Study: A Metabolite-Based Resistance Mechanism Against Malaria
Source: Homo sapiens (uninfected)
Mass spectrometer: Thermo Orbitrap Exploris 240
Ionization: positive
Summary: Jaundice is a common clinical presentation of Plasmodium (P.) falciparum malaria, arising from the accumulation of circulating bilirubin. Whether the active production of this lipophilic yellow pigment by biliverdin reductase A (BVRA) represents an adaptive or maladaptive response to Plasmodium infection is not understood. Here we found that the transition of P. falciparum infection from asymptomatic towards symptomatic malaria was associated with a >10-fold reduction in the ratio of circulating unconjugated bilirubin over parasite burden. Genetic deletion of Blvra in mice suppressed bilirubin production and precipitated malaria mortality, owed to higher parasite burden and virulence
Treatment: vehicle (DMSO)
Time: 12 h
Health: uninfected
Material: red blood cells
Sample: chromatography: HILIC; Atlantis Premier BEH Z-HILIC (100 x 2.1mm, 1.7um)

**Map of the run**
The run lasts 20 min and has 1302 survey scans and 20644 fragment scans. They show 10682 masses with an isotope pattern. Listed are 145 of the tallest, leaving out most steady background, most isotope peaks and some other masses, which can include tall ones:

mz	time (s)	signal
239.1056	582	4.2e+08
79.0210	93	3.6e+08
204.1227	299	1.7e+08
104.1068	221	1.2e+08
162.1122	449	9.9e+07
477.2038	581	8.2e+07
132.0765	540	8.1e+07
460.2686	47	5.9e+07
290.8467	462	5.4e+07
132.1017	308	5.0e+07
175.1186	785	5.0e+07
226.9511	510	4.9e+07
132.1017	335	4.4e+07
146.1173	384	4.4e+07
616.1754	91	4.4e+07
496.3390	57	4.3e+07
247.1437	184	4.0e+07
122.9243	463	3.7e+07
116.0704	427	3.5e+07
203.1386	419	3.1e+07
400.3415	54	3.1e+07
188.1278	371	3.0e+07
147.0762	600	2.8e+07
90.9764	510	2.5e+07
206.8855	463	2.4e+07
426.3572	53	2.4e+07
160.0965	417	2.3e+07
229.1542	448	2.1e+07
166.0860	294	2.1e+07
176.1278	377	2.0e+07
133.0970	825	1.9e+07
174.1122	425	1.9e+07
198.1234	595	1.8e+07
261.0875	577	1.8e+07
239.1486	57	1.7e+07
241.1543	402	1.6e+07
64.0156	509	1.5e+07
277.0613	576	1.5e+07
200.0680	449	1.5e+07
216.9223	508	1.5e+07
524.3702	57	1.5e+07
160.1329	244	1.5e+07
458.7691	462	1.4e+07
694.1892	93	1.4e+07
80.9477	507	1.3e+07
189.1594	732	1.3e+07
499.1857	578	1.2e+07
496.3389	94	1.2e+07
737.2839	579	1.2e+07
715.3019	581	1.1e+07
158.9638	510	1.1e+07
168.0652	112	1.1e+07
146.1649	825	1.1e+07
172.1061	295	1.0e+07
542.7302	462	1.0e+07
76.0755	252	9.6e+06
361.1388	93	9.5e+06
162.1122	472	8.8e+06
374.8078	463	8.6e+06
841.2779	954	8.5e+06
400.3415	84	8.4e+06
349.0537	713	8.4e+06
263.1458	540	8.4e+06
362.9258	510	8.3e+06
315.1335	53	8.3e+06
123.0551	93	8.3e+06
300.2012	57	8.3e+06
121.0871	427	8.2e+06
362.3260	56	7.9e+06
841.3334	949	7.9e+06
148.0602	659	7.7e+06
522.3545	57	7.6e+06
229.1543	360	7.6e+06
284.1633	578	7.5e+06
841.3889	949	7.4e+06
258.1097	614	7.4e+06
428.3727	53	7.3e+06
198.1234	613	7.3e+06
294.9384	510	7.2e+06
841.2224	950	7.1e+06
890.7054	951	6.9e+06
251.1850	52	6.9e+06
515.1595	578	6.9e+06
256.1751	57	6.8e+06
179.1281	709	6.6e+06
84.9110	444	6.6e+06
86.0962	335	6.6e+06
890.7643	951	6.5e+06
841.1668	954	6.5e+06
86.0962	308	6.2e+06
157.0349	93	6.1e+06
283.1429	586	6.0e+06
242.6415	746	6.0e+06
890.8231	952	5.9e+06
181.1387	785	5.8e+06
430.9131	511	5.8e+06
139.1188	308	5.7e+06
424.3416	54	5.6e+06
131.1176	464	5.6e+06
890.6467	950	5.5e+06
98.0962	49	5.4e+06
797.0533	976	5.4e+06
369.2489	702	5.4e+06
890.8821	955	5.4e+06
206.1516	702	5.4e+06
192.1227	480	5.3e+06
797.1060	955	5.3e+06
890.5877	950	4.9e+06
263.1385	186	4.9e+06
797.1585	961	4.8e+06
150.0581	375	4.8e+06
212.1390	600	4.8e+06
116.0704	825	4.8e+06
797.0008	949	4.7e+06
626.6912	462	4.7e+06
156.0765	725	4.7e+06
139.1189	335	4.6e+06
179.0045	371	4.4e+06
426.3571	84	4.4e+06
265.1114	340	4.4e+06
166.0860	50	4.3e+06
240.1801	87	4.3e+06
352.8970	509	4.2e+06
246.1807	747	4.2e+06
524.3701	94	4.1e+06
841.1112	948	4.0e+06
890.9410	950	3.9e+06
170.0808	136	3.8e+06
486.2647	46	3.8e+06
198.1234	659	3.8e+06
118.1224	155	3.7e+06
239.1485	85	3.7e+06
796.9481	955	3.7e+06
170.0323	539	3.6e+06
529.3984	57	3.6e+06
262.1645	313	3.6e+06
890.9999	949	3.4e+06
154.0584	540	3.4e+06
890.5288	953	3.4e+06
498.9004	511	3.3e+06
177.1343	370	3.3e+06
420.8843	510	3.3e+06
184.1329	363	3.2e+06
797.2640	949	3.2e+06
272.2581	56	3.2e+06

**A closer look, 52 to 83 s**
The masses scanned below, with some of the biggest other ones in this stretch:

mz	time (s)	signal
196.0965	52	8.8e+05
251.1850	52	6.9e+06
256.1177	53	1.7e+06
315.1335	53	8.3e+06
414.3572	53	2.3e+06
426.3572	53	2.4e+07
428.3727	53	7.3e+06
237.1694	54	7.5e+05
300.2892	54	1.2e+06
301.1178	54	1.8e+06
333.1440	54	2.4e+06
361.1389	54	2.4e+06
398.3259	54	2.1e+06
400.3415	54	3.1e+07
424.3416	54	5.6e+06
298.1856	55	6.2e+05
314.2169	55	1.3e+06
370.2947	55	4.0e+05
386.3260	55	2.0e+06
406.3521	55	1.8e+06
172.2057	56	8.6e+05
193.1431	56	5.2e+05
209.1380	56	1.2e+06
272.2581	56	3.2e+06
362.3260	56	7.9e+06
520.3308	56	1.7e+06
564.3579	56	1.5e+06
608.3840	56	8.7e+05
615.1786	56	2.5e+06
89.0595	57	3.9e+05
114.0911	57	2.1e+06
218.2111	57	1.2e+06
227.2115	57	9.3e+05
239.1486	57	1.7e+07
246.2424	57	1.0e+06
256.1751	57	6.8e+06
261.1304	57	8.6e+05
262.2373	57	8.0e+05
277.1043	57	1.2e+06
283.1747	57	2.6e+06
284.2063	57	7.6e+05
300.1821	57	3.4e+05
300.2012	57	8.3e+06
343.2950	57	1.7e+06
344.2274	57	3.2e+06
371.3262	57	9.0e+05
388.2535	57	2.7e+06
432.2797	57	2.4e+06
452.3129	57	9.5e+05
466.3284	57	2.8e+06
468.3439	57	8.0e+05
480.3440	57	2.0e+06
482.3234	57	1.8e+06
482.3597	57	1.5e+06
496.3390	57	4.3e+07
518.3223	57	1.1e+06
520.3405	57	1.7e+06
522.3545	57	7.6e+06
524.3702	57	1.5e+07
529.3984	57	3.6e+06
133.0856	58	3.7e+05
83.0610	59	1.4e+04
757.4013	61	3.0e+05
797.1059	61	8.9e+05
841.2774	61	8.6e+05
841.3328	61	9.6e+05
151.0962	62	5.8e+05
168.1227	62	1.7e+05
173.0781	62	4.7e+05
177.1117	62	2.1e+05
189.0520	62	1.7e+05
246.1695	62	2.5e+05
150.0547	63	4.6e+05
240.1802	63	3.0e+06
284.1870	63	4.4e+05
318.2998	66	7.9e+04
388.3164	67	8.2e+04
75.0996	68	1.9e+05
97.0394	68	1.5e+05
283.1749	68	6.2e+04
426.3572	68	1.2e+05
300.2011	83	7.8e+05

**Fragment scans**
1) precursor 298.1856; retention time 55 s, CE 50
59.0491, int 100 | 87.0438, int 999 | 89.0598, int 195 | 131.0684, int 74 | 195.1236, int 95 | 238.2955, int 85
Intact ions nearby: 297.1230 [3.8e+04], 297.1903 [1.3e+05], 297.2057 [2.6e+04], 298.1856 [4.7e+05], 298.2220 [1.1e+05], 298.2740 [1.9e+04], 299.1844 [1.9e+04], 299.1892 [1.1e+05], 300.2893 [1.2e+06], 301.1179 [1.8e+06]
C12H28NO7+; most likely C12H24O7 as [M+NH4]+. No structure assigned. Confidence 0.94.
Candidates for C12H24O7 [M+NH4]+, with the chance of each:
  O=CCOCCOCCOCCOCCOCCO: 0.18
  1,4,7,10,13,16-hexaoxacyclooctadecan-2-ol, OC1COCCOCCOCCOCCOCCO1: 0.06
  something else: 0.76
Peaks:
  59.0491 = C3H7O+
  87.0438 = C4H7O2+
  89.0598 = C4H9O2+

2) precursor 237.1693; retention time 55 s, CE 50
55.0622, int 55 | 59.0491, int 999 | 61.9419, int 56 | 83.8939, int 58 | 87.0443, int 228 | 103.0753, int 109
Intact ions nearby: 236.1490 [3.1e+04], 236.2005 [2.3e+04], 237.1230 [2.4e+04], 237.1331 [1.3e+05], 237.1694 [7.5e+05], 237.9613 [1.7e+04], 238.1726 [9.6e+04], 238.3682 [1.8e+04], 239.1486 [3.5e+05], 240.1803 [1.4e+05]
C11H25O5+; most likely C11H24O5 as [M+H]+. No structure assigned. Confidence 0.96.
Candidates for C11H24O5 [M+H]+, with the chance of each:
  1,1-diethoxy-2-[2-(2-methoxyethoxy)ethoxy]ethane, CCOC(COCCOCCOC)OCC: 0.36
  something else: 0.64
Peaks:
  59.0491 = C3H7O+
  87.0443 = C4H7O2+
  103.0753 = C5H11O2+

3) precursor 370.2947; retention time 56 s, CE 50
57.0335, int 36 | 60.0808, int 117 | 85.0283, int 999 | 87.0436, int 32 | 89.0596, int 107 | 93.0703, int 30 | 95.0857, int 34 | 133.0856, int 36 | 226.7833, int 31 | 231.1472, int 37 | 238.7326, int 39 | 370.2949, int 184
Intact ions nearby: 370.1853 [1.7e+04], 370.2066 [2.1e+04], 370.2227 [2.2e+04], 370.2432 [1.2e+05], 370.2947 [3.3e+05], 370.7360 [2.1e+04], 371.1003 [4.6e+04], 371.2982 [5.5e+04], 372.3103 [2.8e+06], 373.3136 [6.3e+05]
Composition C21H40NO4+; not identified further. Confidence 1.00. Likely class: Fatty Acyls.
Peaks:
  60.0808 = C3H10N+
  85.0283 = C4H5O2+
  370.2949 = C21H40NO4+ precursor

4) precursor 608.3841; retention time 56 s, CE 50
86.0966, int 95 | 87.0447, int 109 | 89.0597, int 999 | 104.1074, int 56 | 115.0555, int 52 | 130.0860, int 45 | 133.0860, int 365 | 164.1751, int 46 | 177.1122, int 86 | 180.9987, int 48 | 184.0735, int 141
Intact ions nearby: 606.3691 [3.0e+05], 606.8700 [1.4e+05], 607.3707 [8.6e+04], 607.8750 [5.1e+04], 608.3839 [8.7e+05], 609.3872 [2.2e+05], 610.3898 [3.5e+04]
C26H54O14, seen as [M+NH4]+; assigned to HO-PEG13-OH, OCCOCCOCCOCCOCCOCCOCCOCCOCCOCCOCCOCCOCCO. Confidence 0.94. Likely class: Organooxygen compounds.
Candidates for C26H54O14 [M+NH4]+, with the chance of each:
  HO-PEG13-OH, OCCOCCOCCOCCOCCOCCOCCOCCOCCOCCOCCOCCOCCO: 0.94
  something else: 0.06
Peaks:
  87.0447 = C4H7O2+
  89.0597 = C4H9O2+ (*CCOCCO)
  133.0860 = C6H13O3+ (*CCOCCOCCO)
  177.1122 = C8H17O4+ (*CCOCCOCCOCCO)

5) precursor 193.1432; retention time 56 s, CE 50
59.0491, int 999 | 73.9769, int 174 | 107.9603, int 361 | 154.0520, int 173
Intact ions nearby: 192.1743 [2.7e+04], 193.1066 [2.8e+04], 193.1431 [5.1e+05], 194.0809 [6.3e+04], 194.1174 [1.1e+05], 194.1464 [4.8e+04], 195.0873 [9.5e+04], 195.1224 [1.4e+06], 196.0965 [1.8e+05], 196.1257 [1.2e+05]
Composition C9H21O4+; not identified further. Confidence 0.95.
Peaks:
  59.0491 = C3H7O+

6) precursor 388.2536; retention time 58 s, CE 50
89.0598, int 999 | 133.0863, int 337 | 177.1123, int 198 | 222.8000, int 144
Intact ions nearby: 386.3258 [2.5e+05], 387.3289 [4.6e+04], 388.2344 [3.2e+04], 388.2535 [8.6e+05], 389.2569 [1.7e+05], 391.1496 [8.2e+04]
C16H34O9, seen as [M+NH4]+; assigned to Octaethylene glycol, OCCOCCOCCOCCOCCOCCOCCOCCO. Confidence 0.90.
Candidates for C16H34O9 [M+NH4]+, with the chance of each:
  Octaethylene glycol, OCCOCCOCCOCCOCCOCCOCCOCCO: 0.90
  something else: 0.10
Peaks:
  89.0598 = C4H9O2+ (*CCOCCO)
  133.0863 = C6H13O3+ (*CCOCCOCCO)
  177.1123 = C8H17O4+ (*CCOCCOCCOCCO)

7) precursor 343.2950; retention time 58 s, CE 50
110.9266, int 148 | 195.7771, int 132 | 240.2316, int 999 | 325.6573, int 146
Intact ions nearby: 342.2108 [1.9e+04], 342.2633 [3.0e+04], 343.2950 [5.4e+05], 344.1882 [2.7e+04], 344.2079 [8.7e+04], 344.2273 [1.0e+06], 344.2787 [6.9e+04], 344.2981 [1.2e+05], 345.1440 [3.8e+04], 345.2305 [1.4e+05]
Composition C19H39N2O3+; not identified further. Confidence 1.00.
Peaks:
  240.2316 = C15H30NO+

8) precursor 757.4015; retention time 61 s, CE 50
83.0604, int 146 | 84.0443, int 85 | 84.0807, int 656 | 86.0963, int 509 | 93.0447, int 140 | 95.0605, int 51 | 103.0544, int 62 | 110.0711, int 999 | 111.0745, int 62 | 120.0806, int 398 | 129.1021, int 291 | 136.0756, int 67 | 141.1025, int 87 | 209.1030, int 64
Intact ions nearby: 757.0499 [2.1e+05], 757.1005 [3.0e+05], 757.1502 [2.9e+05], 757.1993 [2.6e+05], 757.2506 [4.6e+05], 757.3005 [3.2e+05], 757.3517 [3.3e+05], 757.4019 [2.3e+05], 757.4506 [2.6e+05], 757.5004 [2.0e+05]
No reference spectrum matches. No formula scored well. Low-mass fragments fit 141.1025 C7H13N2O+, 136.0756 C8H10NO+, 129.1021 C6H13N2O+, 120.0806 C8H10N+, 110.0711 C5H8N3+, 103.0544 C8H7+, 95.0605 C5H7N2+, 93.0447 C5H5N2+, 86.0963 C5H12N+, 84.0807 C5H10N+, 84.0443 C4H6NO+, 83.0604 C4H7N2+. The spectrum may be mixed.

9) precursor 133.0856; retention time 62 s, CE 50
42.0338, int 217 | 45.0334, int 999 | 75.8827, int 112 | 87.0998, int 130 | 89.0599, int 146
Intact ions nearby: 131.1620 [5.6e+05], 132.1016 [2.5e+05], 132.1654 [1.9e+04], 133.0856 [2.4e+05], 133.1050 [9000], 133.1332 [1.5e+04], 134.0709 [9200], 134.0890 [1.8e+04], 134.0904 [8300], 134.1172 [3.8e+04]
Comes out with scan 6, whose fragments include this mass, so it may be a piece formed before the scan. Without that clue: Composition C6H13O3+; not identified further. Possibly formed in the source. Confidence 1.00.
Peaks:
  45.0334 = C2H5O+ (loss of C4H8O2)
  89.0599 = C4H9O2+ (loss of C2H4O)

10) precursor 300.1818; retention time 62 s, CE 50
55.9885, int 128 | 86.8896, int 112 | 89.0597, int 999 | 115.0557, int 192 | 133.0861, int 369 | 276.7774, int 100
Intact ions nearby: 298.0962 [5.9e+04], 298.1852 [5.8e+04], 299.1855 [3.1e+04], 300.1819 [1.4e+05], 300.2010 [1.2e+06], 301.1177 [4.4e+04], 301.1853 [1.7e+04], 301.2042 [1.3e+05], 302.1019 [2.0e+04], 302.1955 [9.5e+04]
Ion formula probably C12H28NO7+. What was isolated is the M+2 isotope of that ion. Confidence 0.54. The spectrum may be mixed.

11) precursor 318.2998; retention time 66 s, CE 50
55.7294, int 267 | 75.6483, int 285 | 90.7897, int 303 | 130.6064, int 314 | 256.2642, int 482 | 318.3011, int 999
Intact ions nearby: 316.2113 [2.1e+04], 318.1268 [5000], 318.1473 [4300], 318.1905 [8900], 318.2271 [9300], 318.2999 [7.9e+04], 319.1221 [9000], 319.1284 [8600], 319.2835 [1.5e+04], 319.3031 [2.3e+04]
Composition C18H40NO3+; not identified further. This scan alone may not settle the call.

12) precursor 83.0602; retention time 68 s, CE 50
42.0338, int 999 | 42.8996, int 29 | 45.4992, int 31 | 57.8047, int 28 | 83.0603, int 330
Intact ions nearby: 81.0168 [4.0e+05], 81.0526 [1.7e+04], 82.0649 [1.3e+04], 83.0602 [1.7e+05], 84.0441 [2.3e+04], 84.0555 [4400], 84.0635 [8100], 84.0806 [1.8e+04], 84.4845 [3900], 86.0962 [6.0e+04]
Composition C4H7N2+; not identified further. This scan alone may not settle the call. Confidence 0.97.
Peaks:
  42.0338 = C2H4N+ (loss of C2H3N)
  83.0603 = C4H7N2+ precursor

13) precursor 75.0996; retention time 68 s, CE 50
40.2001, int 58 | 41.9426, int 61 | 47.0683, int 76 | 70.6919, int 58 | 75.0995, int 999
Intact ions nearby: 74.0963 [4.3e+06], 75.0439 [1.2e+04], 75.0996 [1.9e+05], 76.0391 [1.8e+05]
Composition C4H12N+; not identified further. What was isolated is the M+1 isotope of that ion.

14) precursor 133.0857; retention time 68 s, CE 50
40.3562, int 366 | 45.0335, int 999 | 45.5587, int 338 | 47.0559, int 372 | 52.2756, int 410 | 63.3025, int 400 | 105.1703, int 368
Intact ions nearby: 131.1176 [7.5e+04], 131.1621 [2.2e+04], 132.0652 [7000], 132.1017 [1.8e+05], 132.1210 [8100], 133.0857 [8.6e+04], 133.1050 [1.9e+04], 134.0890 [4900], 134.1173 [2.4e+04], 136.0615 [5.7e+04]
Comes out with scan 6, whose fragments include this mass, so it may be a piece formed before the scan. From this scan alone: Composition C6H13O3+; not identified further. This scan alone may not settle the call. Some main peaks are unassigned, so the spectrum may be mixed.

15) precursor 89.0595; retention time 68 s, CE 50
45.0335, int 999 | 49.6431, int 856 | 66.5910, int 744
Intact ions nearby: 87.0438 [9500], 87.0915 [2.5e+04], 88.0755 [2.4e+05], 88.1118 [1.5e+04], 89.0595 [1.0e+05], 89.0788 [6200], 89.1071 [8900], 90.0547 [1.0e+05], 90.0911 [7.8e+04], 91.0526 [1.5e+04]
Elutes with scan 4, whose fragments include this mass, so it may be a piece broken off in the ion source. Going by this scan only: Composition C4H9O2+; not identified further. This scan alone may not settle the call. Some main peaks are unassigned, so the spectrum may be mixed.

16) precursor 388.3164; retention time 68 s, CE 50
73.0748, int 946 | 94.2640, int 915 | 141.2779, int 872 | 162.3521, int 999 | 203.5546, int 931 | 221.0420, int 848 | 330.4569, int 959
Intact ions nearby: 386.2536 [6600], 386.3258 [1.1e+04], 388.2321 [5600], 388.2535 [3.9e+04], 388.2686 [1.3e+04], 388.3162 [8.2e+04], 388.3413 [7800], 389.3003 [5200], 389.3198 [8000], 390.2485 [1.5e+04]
Ion formula probably C20H42N3O4+. This ion alone may not settle the call. Some main peaks are unassigned, so the spectrum may be mixed.

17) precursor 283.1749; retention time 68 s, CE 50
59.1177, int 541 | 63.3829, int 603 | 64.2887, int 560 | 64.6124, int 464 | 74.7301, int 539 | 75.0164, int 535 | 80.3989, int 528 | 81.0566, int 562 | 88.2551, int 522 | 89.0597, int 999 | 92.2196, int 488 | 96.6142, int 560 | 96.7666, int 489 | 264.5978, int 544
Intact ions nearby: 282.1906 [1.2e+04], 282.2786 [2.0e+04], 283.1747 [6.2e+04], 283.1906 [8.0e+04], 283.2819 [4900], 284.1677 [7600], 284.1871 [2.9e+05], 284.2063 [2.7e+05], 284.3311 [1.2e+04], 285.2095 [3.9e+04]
Ion formula probably C12H27O7+. Some main peaks are unassigned, so the spectrum may be mixed. The spectrum may be mixed.

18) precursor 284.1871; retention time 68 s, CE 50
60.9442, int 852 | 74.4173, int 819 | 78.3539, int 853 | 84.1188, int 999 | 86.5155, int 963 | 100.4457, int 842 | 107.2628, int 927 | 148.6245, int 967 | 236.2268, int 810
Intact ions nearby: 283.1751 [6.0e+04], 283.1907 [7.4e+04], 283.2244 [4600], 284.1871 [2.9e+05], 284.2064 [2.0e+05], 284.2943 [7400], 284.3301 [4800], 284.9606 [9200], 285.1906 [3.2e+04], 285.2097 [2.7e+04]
Ion formula probably C12H28NO6+. What was isolated is the M+2 isotope of that ion.

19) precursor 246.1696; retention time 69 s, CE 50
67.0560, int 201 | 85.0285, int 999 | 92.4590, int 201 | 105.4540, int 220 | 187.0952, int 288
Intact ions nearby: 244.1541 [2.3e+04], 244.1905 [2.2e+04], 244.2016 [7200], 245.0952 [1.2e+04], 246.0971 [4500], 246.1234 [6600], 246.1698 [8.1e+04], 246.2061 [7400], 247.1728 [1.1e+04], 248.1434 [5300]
Composition C12H24NO4+; not identified further. Confidence 0.99.
Peaks:
  85.0285 = C4H5O2+

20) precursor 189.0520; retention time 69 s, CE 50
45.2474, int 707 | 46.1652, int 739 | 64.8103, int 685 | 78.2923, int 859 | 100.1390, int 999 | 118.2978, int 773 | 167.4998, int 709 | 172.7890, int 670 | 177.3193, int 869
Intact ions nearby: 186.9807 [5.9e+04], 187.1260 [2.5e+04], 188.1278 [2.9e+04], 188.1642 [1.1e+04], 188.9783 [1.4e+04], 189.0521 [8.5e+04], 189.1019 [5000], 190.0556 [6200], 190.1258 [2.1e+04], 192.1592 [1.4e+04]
Ion formula probably C6H14KO4+. This ion alone may not settle the call. Some main peaks are unassigned, so the spectrum may be mixed.

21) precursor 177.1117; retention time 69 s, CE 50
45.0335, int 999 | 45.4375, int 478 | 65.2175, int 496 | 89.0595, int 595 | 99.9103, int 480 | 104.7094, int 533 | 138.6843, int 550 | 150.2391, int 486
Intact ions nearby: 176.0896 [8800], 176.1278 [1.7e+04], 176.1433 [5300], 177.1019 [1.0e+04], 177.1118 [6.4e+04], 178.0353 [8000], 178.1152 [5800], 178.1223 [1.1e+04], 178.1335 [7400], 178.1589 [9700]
Composition C8H17O4+; not identified further. Some main peaks are unassigned, so the spectrum may be mixed.

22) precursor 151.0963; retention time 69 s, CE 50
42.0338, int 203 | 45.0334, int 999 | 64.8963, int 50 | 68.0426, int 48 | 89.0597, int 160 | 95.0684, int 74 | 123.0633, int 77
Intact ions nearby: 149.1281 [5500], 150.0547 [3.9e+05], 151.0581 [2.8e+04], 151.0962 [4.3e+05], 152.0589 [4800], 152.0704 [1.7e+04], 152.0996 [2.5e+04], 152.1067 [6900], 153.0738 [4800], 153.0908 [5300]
Elutes with scan 20, and the two masses fit one molecule, C6H14O4, as [M+K]+ there and [M+H]+ here. Likely Triethylene glycol, OCCOCCOCCO (C6H14O4, [M+H]+). This scan alone may not settle the call. Confidence 0.72.
Candidates for C6H14O4 [M+H]+, with the chance of each:
  Triethylene glycol, OCCOCCOCCO: 0.72
  something else: 0.28
Peaks:
  45.0334 = C2H5O+
  89.0597 = C4H9O2+ (*CCOCCO)

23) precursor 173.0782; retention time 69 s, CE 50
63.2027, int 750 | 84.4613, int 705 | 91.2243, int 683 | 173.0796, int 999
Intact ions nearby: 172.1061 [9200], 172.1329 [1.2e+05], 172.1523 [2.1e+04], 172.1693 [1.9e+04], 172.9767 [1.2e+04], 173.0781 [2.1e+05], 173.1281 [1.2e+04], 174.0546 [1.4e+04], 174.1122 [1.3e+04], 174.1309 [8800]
Comes out with scan 22, and together they fit one molecule, C6H14O4, as [M+H]+ there and [M+Na]+ here. The ion is then C6H14NaO4+.

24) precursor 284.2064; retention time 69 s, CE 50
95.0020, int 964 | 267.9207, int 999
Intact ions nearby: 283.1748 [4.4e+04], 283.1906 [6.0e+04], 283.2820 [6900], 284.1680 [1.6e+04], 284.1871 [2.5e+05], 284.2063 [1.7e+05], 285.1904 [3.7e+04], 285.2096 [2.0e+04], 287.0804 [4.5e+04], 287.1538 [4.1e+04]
Ion formula probably C12H30NO6+. This scan alone may not settle the call. Some main peaks are unassigned, so the spectrum may be mixed. The spectrum may be mixed.

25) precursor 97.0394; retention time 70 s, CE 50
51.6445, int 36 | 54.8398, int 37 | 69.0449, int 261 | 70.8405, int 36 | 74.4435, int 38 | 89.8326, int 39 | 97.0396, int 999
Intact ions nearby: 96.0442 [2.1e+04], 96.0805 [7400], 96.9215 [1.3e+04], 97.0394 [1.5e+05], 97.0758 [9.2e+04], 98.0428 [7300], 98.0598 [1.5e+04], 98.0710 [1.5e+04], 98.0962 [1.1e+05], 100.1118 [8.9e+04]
C4H5N2O+; most likely C4H4N2O as [M+H]+. No structure assigned. This scan alone may not settle the call. Confidence 0.90.
Candidates for C4H4N2O [M+H]+, with the chance of each:
  Pyrimidone, Oc1ncccn1: 0.14
  1H-imidazole-5-carbaldehyde, O=Cc1cnc[nH]1: 0.14
  2-Hydroxypyrazine, O=c1cncc[nH]1: 0.03
  something else: 0.69
Peaks:
  69.0449 = C3H5N2+ (loss of CO)
  97.0396 = C4H5N2O+ precursor

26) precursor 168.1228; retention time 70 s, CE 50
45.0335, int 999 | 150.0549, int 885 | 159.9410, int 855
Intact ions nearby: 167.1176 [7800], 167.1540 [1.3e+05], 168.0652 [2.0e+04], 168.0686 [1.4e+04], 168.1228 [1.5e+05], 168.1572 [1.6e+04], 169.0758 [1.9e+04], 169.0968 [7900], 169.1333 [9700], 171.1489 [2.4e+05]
Appears at about the same time as scan 20, and together they fit one molecule, C6H14O4, as [M+K]+ there and [M+NH4]+ here. The ion is then C6H18NO4+.

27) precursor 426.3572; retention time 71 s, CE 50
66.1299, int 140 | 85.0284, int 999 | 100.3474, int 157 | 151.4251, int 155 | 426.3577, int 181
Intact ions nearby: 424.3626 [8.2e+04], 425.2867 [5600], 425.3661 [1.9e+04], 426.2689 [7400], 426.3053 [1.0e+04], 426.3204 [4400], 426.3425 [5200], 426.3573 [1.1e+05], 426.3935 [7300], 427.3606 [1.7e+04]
Composition C25H48NO4+; not identified further. This scan alone may not settle the call. Confidence 0.96.
Peaks:
  85.0284 = C4H5O2+
  426.3577 = C25H48NO4+ precursor

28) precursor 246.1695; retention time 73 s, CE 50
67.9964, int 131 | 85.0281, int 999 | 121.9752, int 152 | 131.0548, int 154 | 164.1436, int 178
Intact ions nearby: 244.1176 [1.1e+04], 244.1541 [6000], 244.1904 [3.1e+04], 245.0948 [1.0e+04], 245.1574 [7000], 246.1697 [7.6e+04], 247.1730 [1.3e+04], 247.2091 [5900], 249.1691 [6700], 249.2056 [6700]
Composition C12H24NO4+; not identified further. Confidence 0.99.
Peaks:
  85.0281 = C4H5O2+
  164.1436 = C11H18N+

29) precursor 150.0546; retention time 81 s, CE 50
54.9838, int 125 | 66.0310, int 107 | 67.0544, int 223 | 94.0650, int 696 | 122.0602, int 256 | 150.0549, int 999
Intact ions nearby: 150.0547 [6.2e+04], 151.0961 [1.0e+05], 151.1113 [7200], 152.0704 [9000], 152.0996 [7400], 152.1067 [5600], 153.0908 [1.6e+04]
C8H8NO2+; most likely C8H7NO2 as [M+H]+. No structure assigned. Confidence 0.86.
Candidates, with the chance of each:
  Pyridoxal, Cc1ncc(CO)c(C=O)c1O as [M+H-H2O]+: 0.14
  3-acetyl-6-iminocyclohexa-2,4-dien-1-one, CC(=O)C1=CC(=O)C(=N)C=C1 as [M+H]+: 0.03
  something else: 0.83
Peaks:
  67.0544 = C5H7+ (loss of C3HNO2)
  94.0650 = C6H8N+ (loss of C2O2)
  122.0602 = C7H8NO+ (loss of CO)
  150.0549 = C8H8NO2+ precursor

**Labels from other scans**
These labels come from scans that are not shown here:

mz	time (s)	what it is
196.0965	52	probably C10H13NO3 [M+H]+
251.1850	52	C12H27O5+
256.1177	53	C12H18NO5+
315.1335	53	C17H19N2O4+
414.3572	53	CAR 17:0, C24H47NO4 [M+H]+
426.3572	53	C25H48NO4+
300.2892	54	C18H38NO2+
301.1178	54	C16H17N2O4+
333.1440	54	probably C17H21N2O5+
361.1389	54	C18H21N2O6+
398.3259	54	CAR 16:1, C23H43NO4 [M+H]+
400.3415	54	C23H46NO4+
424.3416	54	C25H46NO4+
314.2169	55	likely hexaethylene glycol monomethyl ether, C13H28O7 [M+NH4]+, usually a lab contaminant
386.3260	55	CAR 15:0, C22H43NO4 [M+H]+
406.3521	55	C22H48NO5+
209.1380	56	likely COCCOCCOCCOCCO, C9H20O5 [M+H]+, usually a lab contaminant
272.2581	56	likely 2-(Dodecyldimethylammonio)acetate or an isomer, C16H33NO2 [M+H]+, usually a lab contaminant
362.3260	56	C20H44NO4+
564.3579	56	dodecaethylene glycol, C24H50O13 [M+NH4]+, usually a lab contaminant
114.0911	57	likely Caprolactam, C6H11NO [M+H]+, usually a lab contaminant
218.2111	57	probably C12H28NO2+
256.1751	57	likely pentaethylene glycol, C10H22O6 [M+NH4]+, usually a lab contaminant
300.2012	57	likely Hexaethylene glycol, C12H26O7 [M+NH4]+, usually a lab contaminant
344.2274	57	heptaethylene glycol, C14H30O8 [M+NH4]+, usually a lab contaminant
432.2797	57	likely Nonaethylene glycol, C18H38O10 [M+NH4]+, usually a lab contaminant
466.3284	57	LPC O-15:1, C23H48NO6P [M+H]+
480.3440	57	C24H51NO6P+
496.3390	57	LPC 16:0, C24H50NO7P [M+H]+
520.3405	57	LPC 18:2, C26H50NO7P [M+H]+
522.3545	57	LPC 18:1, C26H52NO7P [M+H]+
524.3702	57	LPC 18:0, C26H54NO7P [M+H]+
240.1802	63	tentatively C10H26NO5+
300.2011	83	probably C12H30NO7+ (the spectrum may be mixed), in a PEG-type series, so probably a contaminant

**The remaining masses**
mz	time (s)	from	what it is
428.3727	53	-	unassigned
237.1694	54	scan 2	probably C11H24O5 [M+H]+
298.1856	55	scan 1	probably C12H24O7 [M+NH4]+
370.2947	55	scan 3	C21H40NO4+
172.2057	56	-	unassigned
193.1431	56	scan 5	C9H21O4+
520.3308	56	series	likely an ethoxylated polymer, one of a series with steps of C2H4O
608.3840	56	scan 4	HO-PEG13-OH, C26H54O14 [M+NH4]+, usually a lab contaminant
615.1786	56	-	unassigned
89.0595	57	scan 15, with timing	C4H9O2+, probably an in-source fragment of the molecule that gives 388.2535 (Octaethylene glycol), usually a lab contaminant
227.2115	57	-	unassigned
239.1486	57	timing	probably [M+H]+ of the molecule that gives 256.1751 (likely pentaethylene glycol), usually a lab contaminant
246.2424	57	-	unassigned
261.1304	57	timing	probably [M+Na]+ of the molecule that gives 256.1751 (likely pentaethylene glycol), usually a lab contaminant
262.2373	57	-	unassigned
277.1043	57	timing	probably [M+K]+ of the molecule that gives 256.1751 (likely pentaethylene glycol), usually a lab contaminant
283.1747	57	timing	probably [M+H]+ of the molecule that gives 300.2012 (likely Hexaethylene glycol), usually a lab contaminant
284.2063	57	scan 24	tentatively C12H30NO6+ (the spectrum may be mixed)
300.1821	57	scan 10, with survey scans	probably an isotope peak of 298.1856
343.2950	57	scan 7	C19H39N2O3+
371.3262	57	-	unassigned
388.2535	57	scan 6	Octaethylene glycol, C16H34O9 [M+NH4]+, usually a lab contaminant
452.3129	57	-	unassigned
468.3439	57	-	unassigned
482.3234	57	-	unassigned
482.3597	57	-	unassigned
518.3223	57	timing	probably [M+Na]+ of the molecule that gives 496.3390 (LPC 16:0)
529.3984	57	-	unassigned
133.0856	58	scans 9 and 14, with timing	C6H13O3+, probably an in-source fragment of the molecule that gives 388.2535 (Octaethylene glycol), usually a lab contaminant
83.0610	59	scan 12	probably C4H7N2+
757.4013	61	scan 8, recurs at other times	unassigned (perhaps background, or a peak's tail)
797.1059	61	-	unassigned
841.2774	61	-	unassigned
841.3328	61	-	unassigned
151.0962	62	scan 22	likely Triethylene glycol, C6H14O4 [M+H]+, usually a lab contaminant
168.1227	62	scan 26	tentatively C6H18NO4+, in a PEG-type series, so probably a contaminant
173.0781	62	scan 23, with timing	probably [M+Na]+ of the molecule that gives 151.0962 (likely Triethylene glycol), usually a lab contaminant
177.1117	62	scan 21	probably C8H17O4+ (the spectrum may be mixed)
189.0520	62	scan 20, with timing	probably [M+K]+ of the molecule that gives 151.0962 (likely Triethylene glycol), usually a lab contaminant
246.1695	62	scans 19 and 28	C12H24NO4+
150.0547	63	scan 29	probably C8H7NO2 [M+H]+
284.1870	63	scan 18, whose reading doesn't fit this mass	unassigned
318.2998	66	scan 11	probably C18H40NO3+
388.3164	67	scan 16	tentatively C20H42N3O4+ (the spectrum may be mixed)
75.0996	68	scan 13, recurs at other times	perhaps an isotope peak of C4H12N+ (perhaps background, or a peak's tail)
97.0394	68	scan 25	probably C4H4N2O [M+H]+
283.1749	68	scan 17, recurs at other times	tentatively C12H27O7+ (the spectrum may be mixed) (perhaps background, or a peak's tail)
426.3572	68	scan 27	probably C25H48NO4+

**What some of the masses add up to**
- At 57 s, 3 masses probably come from one molecule, Octaethylene glycol (C16H34O9), usually a lab contaminant: 388.2535 [M+NH4]+, 89.0595 fragment and 133.0856 fragment.
- At 57 s, 2 masses probably come from one molecule, LPC 16:0 (C24H50NO7P): 496.3390 [M+H]+ and 518.3223 [M+Na]+.
- At 57 s, 2 masses probably come from one molecule, likely Hexaethylene glycol (C12H26O7), usually a lab contaminant: 300.2012 [M+NH4]+ and 283.1747 [M+H]+.
- At 57 s, 4 masses probably come from one molecule, likely pentaethylene glycol (C10H22O6), usually a lab contaminant: 256.1751 [M+NH4]+, 239.1486 [M+H]+, 261.1304 [M+Na]+ and 277.1043 [M+K]+.
- At 62 s, 3 masses probably come from one molecule, likely Triethylene glycol (C6H14O4), usually a lab contaminant: 151.0962 [M+H]+, 173.0781 [M+Na]+ and 189.0520 [M+K]+.